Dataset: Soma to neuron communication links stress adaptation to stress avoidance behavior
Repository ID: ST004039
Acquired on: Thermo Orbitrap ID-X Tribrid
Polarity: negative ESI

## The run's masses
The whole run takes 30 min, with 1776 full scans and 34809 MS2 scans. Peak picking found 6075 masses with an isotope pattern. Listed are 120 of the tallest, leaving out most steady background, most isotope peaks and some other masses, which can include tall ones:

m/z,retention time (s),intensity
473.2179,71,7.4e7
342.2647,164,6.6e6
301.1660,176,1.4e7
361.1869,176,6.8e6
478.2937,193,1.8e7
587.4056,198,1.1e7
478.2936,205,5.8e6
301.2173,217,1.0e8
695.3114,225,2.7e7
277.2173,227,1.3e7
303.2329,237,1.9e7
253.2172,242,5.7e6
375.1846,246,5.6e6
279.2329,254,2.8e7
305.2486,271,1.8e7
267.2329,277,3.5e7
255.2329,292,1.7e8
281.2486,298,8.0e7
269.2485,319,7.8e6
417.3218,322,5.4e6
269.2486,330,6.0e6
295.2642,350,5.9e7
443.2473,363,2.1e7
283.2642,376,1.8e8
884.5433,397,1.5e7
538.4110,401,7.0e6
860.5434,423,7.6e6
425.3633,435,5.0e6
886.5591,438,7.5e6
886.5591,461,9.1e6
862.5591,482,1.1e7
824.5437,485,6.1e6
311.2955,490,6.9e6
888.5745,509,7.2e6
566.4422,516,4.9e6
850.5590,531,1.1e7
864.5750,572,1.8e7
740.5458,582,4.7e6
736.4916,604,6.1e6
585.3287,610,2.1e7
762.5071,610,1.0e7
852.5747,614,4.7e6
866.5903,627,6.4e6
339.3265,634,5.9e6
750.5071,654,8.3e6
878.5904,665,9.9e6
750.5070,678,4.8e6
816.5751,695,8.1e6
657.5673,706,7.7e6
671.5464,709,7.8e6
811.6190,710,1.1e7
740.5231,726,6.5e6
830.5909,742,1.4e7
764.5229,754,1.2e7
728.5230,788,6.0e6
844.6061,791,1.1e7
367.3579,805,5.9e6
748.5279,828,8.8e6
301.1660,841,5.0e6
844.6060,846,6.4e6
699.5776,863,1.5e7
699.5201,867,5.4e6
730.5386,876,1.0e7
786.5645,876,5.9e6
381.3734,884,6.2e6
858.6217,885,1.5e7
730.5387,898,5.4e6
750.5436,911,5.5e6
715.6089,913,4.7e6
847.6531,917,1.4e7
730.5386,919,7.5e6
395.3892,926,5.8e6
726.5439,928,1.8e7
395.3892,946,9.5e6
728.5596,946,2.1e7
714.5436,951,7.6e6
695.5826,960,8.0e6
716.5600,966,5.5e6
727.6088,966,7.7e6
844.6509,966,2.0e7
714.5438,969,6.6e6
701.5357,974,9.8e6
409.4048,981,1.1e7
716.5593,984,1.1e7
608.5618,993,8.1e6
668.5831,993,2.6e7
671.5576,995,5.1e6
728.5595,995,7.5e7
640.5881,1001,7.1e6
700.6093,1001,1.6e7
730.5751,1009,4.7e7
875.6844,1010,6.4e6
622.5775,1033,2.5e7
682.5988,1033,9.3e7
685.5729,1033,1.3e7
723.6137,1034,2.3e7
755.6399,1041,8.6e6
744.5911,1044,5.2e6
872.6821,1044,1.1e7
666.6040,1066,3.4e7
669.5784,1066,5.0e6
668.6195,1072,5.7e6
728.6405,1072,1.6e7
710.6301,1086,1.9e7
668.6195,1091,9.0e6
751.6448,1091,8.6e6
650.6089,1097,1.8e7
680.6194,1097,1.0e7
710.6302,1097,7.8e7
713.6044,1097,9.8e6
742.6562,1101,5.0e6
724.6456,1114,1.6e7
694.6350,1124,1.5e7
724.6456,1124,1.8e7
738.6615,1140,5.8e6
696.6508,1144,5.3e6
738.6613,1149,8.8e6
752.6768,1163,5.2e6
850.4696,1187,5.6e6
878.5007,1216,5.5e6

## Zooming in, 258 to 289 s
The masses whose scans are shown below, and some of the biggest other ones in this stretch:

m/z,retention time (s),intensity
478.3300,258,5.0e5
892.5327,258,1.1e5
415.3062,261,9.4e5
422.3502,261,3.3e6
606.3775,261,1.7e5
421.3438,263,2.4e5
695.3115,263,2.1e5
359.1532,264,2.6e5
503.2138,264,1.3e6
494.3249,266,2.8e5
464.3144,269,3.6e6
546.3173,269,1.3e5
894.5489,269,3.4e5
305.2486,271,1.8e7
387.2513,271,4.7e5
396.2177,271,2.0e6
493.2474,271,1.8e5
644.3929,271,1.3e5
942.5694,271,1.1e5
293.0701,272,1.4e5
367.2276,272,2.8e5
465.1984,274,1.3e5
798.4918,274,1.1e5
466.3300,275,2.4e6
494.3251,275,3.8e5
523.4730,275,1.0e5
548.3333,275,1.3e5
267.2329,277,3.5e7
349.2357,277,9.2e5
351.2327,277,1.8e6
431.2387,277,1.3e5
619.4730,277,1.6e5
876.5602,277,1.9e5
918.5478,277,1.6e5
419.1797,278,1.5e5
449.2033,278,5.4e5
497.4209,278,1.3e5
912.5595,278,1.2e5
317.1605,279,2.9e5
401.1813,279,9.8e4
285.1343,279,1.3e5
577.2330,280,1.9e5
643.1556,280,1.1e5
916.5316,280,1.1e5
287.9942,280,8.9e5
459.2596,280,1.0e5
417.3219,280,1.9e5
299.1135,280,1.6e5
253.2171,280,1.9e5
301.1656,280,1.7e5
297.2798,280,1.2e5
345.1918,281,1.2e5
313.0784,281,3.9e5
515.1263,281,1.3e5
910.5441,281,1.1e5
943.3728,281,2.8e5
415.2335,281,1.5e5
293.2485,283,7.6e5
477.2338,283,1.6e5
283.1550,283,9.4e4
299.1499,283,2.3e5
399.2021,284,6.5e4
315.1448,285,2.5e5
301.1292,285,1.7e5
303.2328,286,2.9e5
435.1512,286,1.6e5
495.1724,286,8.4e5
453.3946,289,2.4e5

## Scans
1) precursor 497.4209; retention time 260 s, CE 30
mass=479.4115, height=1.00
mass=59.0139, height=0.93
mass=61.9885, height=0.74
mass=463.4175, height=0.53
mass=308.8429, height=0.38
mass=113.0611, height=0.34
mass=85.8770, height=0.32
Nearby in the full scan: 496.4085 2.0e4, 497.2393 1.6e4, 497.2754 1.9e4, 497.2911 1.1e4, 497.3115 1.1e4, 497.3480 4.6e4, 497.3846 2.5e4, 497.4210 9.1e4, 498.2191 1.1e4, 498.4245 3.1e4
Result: Composition C30H57O5-; not identified further.
Assigned peaks: 59.0139 C2H3O2-; 113.0611 C6H9O2-; 479.4115 C30H55O4- (H2O lost)

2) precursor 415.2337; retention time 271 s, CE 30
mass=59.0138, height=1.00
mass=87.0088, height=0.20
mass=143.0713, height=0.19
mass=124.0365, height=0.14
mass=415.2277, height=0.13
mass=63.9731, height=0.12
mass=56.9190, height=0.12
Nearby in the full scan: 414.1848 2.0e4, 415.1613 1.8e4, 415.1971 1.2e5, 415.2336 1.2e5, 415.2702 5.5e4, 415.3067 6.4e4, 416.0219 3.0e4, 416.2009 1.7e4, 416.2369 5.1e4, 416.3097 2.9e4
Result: Composition C21H35O8-; not identified further.
Assigned peaks: 59.0138 C2H3O2-; 87.0088 C3H3O3-; 143.0713 C7H11O3-

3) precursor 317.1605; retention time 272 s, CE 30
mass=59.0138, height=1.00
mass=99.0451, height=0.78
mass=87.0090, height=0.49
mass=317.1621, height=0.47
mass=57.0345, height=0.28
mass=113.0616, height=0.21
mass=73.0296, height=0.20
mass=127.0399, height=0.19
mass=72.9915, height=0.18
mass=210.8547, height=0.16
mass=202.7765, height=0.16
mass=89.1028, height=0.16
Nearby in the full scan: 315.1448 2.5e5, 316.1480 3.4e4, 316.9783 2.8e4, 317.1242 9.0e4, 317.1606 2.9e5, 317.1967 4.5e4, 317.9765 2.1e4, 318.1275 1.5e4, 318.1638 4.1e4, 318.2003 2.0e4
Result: Composition C15H25O7-; not identified further.
Assigned peaks: 57.0345 C3H5O-; 59.0138 C2H3O2-; 73.0296 C3H5O2-; 87.0090 C3H3O3-; 99.0451 C5H7O2-; 113.0616 C6H9O2-; 127.0399 C6H7O3- (C9H18O4 lost); 317.1621 C15H25O7- (precursor)

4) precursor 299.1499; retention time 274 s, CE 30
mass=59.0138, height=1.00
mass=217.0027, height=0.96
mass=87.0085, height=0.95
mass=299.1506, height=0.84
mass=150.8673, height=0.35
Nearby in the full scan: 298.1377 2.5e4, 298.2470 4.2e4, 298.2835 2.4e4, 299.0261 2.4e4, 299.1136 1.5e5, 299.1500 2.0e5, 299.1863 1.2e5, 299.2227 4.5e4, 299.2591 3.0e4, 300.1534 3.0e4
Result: Composition C15H23O6-; not identified further. Another ion of the same compound would help confirm this.
Assigned peaks: 59.0138 C2H3O2-; 87.0085 C3H3O3-; 299.1506 C15H23O6- (precursor)

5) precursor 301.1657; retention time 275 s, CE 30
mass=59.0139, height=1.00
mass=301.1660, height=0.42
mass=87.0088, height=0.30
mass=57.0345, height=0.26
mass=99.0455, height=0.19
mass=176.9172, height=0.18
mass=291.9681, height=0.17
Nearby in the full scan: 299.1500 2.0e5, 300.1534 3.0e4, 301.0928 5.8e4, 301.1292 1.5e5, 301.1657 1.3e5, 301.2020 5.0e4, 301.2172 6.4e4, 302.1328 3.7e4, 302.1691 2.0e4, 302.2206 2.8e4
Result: Composition C15H25O6-; not identified further.
Assigned peaks: 57.0345 C3H5O-; 59.0139 C2H3O2-; 87.0088 C3H3O3-; 99.0455 C5H7O2-; 301.1660 C15H25O6- (precursor)

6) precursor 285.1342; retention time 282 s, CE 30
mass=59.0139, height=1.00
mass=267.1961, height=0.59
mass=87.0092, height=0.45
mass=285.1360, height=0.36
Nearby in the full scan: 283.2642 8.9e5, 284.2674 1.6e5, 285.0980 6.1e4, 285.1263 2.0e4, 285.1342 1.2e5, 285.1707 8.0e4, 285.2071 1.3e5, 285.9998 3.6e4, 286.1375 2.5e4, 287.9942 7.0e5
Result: Best ion formula, uncertain: C14H21O6-. The spectrum may be mixed.
Assigned peaks: 59.0139 C2H3O2-; 87.0092 C3H3O3- (C11H18O3 lost); 285.1360 C14H21O6- (precursor)

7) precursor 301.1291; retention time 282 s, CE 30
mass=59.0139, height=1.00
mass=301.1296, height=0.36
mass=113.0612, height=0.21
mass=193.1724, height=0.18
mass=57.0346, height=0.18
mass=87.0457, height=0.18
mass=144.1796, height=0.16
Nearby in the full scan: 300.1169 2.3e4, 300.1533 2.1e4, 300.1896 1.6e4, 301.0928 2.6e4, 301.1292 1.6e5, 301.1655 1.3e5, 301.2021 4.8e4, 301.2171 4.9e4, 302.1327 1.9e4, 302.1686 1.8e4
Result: Best ion formula, uncertain: C14H21O7-. The spectrum may be mixed.
Assigned peaks: 57.0346 C3H5O-; 59.0139 C2H3O2-; 87.0457 C4H7O2-; 113.0612 C6H9O2- (C8H12O5 lost); 301.1296 C14H21O7- (precursor)

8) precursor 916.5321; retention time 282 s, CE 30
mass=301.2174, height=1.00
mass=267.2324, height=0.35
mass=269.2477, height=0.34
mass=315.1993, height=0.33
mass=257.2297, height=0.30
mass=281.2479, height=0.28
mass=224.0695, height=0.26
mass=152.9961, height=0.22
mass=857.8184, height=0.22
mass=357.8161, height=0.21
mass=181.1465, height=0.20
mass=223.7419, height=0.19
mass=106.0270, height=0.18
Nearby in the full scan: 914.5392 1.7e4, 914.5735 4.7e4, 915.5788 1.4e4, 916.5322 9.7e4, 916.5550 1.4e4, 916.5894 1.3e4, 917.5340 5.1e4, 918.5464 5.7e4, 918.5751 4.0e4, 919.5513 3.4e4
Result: Composition C48H80NNaO12P-; not identified further. Another ion of the same compound would help confirm this.
Assigned peaks: 106.0270 C4H5NNaO-; 267.2324 C17H31O2-; 269.2477 C17H33O2-; 281.2479 C18H33O2-; 301.2174 C20H29O2-; 315.1993 C23H25N-•

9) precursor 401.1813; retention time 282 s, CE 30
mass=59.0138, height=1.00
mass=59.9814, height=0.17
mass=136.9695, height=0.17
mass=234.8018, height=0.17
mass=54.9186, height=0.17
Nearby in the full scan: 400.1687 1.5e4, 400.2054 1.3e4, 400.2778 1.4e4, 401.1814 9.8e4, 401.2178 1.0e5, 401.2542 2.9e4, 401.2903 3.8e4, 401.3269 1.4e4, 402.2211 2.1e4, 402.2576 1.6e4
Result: Composition C19H29O9-; not identified further. This scan alone may not settle the call. The spectrum may be mixed.
Assigned peaks: 59.0138 C2H3O2-

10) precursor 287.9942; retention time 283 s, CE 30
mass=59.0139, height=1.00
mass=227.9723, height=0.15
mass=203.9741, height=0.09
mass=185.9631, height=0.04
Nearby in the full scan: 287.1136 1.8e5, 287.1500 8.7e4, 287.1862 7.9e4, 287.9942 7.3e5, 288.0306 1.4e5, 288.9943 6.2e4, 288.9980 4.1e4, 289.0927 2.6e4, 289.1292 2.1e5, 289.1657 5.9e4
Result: Precursor loses C2H4O2 to 227.9723. Formula candidates: C6H11NO8PS-, score 0.19. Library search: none.

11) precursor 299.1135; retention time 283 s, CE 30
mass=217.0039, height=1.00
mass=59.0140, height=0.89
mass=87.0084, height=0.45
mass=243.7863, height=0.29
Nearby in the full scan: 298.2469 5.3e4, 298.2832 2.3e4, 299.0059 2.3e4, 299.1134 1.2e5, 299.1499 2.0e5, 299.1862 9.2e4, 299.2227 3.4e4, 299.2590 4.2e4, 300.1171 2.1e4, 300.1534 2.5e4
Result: Composition C14H19O7-; not identified further. This scan alone may not settle the call. The spectrum may be mixed.
Assigned peaks: 59.0140 C2H3O2-; 87.0084 C3H3O3-

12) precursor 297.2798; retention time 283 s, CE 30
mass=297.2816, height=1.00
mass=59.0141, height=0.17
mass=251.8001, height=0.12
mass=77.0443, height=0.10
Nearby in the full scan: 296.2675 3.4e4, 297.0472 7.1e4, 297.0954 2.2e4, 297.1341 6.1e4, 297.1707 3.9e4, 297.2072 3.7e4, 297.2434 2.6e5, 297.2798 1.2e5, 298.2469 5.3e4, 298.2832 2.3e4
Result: Best ion formula, uncertain: C19H37O2-. This scan alone may not settle the call. The spectrum may be mixed.

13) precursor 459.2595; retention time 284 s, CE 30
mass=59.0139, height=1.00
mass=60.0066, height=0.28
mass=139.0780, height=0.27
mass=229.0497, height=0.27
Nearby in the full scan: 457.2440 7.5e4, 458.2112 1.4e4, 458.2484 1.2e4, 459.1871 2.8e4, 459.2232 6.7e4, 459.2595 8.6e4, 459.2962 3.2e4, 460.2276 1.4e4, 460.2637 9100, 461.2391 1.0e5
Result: Best ion formula, uncertain: C23H39O9-. This scan alone may not settle the call. The spectrum may be mixed.
Assigned peaks: 59.0139 C2H3O2-; 229.0497 C13H9O4-

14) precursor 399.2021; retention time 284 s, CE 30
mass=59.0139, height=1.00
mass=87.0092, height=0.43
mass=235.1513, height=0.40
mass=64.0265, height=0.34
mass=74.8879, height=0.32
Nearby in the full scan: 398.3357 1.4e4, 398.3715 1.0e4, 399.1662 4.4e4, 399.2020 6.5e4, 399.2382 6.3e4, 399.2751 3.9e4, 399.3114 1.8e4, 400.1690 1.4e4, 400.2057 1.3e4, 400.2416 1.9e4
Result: Best ion formula, uncertain: C20H31O8-. The spectrum may be mixed.
Assigned peaks: 59.0139 C2H3O2-; 87.0092 C3H3O3-

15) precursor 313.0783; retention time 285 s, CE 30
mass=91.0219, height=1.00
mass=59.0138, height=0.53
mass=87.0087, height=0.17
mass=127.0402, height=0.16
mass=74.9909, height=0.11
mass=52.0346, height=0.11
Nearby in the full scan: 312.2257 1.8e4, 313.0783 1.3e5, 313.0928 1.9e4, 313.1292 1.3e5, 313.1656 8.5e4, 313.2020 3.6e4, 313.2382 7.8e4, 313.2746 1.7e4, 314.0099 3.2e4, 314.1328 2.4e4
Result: Formula candidates: C11H21O6S2-, score 0.90. If right, neutral C11H22O6S2, [M-H]-. Under C11H21O6S2-: fragment formulas: 127.0402 C6H7O3-, 91.0219 C3H7OS-, 87.0087 C3H3O3-, 74.9909 C2H3OS-, 59.0138 C2H3O2-. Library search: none. The spectrum may be mixed.

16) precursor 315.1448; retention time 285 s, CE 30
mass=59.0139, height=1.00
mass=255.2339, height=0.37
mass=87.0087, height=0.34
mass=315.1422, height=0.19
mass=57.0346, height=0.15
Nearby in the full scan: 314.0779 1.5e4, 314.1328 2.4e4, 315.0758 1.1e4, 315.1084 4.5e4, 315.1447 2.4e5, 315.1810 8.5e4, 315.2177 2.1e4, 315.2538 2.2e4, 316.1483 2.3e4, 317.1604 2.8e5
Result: Best ion formula, uncertain: C15H23O7-. Another ion of the same compound would help confirm this.
Assigned peaks: 57.0346 C3H5O-; 59.0139 C2H3O2-; 87.0087 C3H3O3-; 315.1422 C15H23O7- (precursor)

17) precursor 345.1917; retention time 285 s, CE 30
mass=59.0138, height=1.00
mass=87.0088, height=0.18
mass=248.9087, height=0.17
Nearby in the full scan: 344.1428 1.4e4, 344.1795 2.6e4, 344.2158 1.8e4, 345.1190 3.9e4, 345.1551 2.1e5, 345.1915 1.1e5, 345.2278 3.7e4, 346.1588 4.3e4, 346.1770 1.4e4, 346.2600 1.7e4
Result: Best ion formula, uncertain: C17H29O7-. The spectrum may be mixed.
Assigned peaks: 59.0138 C2H3O2-; 87.0088 C3H3O3-

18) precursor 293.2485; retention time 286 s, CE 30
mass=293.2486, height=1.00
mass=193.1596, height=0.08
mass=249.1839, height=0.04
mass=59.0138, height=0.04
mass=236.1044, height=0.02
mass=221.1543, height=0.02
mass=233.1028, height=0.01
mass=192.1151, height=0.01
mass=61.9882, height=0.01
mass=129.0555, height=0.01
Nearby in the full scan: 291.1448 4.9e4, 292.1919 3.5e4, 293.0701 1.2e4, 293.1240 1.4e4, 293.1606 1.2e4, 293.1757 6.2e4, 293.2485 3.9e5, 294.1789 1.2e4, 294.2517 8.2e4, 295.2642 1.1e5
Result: Best ion formula, uncertain: C19H33O2-.
Assigned peaks: 59.0138 C2H3O2-; 193.1596 C13H21O- (C6H12O lost); 221.1543 C14H21O2- (C5H12 lost); 293.2486 C19H33O2- (precursor)

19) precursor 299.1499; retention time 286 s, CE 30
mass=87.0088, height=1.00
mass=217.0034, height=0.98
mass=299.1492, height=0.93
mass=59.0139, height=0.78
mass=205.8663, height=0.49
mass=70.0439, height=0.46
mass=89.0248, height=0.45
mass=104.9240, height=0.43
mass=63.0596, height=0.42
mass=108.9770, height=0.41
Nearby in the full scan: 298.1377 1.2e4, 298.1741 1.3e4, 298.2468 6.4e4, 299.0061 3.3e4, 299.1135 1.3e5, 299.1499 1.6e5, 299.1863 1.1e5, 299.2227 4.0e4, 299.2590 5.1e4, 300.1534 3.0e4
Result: Best ion formula, uncertain: C15H23O6-. This scan alone may not settle the call. The spectrum may be mixed.

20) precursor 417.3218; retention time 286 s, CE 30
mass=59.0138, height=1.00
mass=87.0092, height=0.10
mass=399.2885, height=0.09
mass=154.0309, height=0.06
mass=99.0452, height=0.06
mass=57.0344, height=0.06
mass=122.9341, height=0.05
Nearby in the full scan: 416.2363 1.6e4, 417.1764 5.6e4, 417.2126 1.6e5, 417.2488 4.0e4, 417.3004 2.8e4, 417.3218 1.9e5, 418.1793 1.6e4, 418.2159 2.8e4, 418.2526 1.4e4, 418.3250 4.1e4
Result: Composition C23H45O6-; not identified further. This scan alone may not settle the call. The spectrum may be mixed.
Assigned peaks: 57.0344 C3H5O-; 59.0138 C2H3O2-; 87.0092 C3H3O3-; 99.0452 C5H7O2-

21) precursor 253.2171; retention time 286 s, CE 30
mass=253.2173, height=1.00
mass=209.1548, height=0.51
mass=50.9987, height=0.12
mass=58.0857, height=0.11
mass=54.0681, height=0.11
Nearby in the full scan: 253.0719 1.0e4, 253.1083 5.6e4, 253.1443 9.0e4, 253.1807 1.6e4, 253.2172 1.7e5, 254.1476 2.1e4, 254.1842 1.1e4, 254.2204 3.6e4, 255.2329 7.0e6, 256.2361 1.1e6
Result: Likely formula C16H30O2 ([M-H]-, ion C16H29O2-). The spectrum may be mixed.
Assigned peaks: 209.1548 C13H21O2- (C3H8 lost); 253.2173 C16H29O2- (precursor)

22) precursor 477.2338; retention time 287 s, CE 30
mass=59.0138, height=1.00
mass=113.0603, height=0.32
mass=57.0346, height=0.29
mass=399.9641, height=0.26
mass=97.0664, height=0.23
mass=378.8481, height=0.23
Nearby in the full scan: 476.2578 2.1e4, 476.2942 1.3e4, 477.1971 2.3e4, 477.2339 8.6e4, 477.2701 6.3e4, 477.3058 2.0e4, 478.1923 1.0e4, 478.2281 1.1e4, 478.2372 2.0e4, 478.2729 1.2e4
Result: Best ion formula, uncertain: C22H37O11-. The spectrum may be mixed.
Assigned peaks: 57.0346 C3H5O-; 59.0138 C2H3O2-; 97.0664 C6H9O-; 113.0603 C6H9O2-

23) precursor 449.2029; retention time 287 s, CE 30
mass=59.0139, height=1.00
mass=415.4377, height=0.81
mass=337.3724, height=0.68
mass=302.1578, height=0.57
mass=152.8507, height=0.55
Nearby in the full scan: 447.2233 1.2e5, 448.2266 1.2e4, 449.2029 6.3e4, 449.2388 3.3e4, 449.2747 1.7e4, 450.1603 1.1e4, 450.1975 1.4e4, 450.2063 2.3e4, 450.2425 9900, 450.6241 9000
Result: Best ion formula, uncertain: C20H33O11-. Another ion of the same compound would help confirm this. Some main peaks are unassigned, so the spectrum may be mixed.

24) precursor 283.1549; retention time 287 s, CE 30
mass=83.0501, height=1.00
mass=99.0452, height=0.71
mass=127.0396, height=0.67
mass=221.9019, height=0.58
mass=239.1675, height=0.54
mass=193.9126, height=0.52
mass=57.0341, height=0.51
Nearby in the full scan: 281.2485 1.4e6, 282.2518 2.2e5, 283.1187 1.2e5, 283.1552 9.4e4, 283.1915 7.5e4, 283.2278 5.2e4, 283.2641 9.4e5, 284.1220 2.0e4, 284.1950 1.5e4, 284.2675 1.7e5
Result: Composition C15H23O5-; not identified further.
Assigned peaks: 57.0341 C3H5O-; 83.0501 C5H7O-; 99.0452 C5H7O2- (C10H16O3 lost); 127.0396 C6H7O3- (C9H16O2 lost)

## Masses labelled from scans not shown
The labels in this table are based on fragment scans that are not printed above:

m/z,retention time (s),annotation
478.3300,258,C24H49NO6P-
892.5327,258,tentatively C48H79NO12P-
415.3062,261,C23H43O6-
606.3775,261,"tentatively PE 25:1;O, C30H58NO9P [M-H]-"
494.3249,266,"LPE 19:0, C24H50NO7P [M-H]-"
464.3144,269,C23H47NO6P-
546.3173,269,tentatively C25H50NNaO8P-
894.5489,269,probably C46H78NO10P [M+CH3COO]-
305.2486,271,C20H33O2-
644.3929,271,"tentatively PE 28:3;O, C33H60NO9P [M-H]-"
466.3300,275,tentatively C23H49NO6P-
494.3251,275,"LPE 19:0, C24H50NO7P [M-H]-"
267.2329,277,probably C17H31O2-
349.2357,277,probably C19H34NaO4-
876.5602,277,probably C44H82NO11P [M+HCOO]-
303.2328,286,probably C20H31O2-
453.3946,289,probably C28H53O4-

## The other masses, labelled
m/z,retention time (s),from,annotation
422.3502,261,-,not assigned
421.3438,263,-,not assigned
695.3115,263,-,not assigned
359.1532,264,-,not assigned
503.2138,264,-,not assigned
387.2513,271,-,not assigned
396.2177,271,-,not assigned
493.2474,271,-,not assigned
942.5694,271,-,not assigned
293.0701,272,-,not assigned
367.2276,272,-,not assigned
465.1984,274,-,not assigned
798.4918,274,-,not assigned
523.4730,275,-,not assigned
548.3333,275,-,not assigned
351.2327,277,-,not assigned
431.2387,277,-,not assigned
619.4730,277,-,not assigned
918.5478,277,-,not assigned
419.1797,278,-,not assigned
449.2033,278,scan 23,tentatively C20H33O11- (the spectrum may be mixed)
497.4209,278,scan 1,C30H57O5-
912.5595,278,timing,probably [M-H+CH3COONa]- of the molecule that gives 876.5602 (C44H82NO11P)
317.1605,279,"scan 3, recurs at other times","C15H25O7- (perhaps background, or a peak's tail)"
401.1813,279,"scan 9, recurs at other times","probably C19H29O9- (the spectrum may be mixed) (perhaps background, or a peak's tail)"
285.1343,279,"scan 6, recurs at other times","tentatively C14H21O6- (the spectrum may be mixed) (perhaps background, or a peak's tail)"
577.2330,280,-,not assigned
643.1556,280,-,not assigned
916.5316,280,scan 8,probably C48H80NNaO12P-
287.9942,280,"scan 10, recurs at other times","not assigned (perhaps background, or a peak's tail)"
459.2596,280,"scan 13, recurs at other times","tentatively C23H39O9- (the spectrum may be mixed) (perhaps background, or a peak's tail)"
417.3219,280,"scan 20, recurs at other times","probably C23H45O6- (the spectrum may be mixed) (perhaps background, or a peak's tail)"
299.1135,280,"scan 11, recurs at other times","probably C14H19O7- (the spectrum may be mixed) (perhaps background, or a peak's tail)"
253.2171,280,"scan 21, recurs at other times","probably C16H30O2 [M-H]- (the spectrum may be mixed) (perhaps background, or a peak's tail)"
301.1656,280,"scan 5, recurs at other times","C15H25O6- (perhaps background, or a peak's tail)"
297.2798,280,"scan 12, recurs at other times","tentatively C19H37O2- (the spectrum may be mixed) (perhaps background, or a peak's tail)"
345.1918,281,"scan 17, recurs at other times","tentatively C17H29O7- (the spectrum may be mixed) (perhaps background, or a peak's tail)"
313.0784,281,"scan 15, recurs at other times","not assigned (perhaps background, or a peak's tail)"
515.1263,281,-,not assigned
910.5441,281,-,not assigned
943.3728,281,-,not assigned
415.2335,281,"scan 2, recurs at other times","C21H35O8- (perhaps background, or a peak's tail)"
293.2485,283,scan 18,tentatively C19H33O2-
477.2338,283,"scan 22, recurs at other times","tentatively C22H37O11- (the spectrum may be mixed) (perhaps background, or a peak's tail)"
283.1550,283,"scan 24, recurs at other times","C15H23O5- (perhaps background, or a peak's tail)"
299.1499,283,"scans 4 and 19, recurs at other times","probably C15H23O6- (perhaps background, or a peak's tail)"
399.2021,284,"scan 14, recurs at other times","tentatively C20H31O8- (the spectrum may be mixed) (perhaps background, or a peak's tail)"
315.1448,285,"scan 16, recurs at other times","tentatively C15H23O7- (perhaps background, or a peak's tail)"
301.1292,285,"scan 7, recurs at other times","tentatively C14H21O7- (the spectrum may be mixed) (perhaps background, or a peak's tail)"
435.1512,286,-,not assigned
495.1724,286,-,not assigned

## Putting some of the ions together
- At 277 s, 2 masses probably come from one molecule, C44H82NO11P: 876.5602 [M+HCOO]- and 912.5595 [M-H+CH3COONa]-.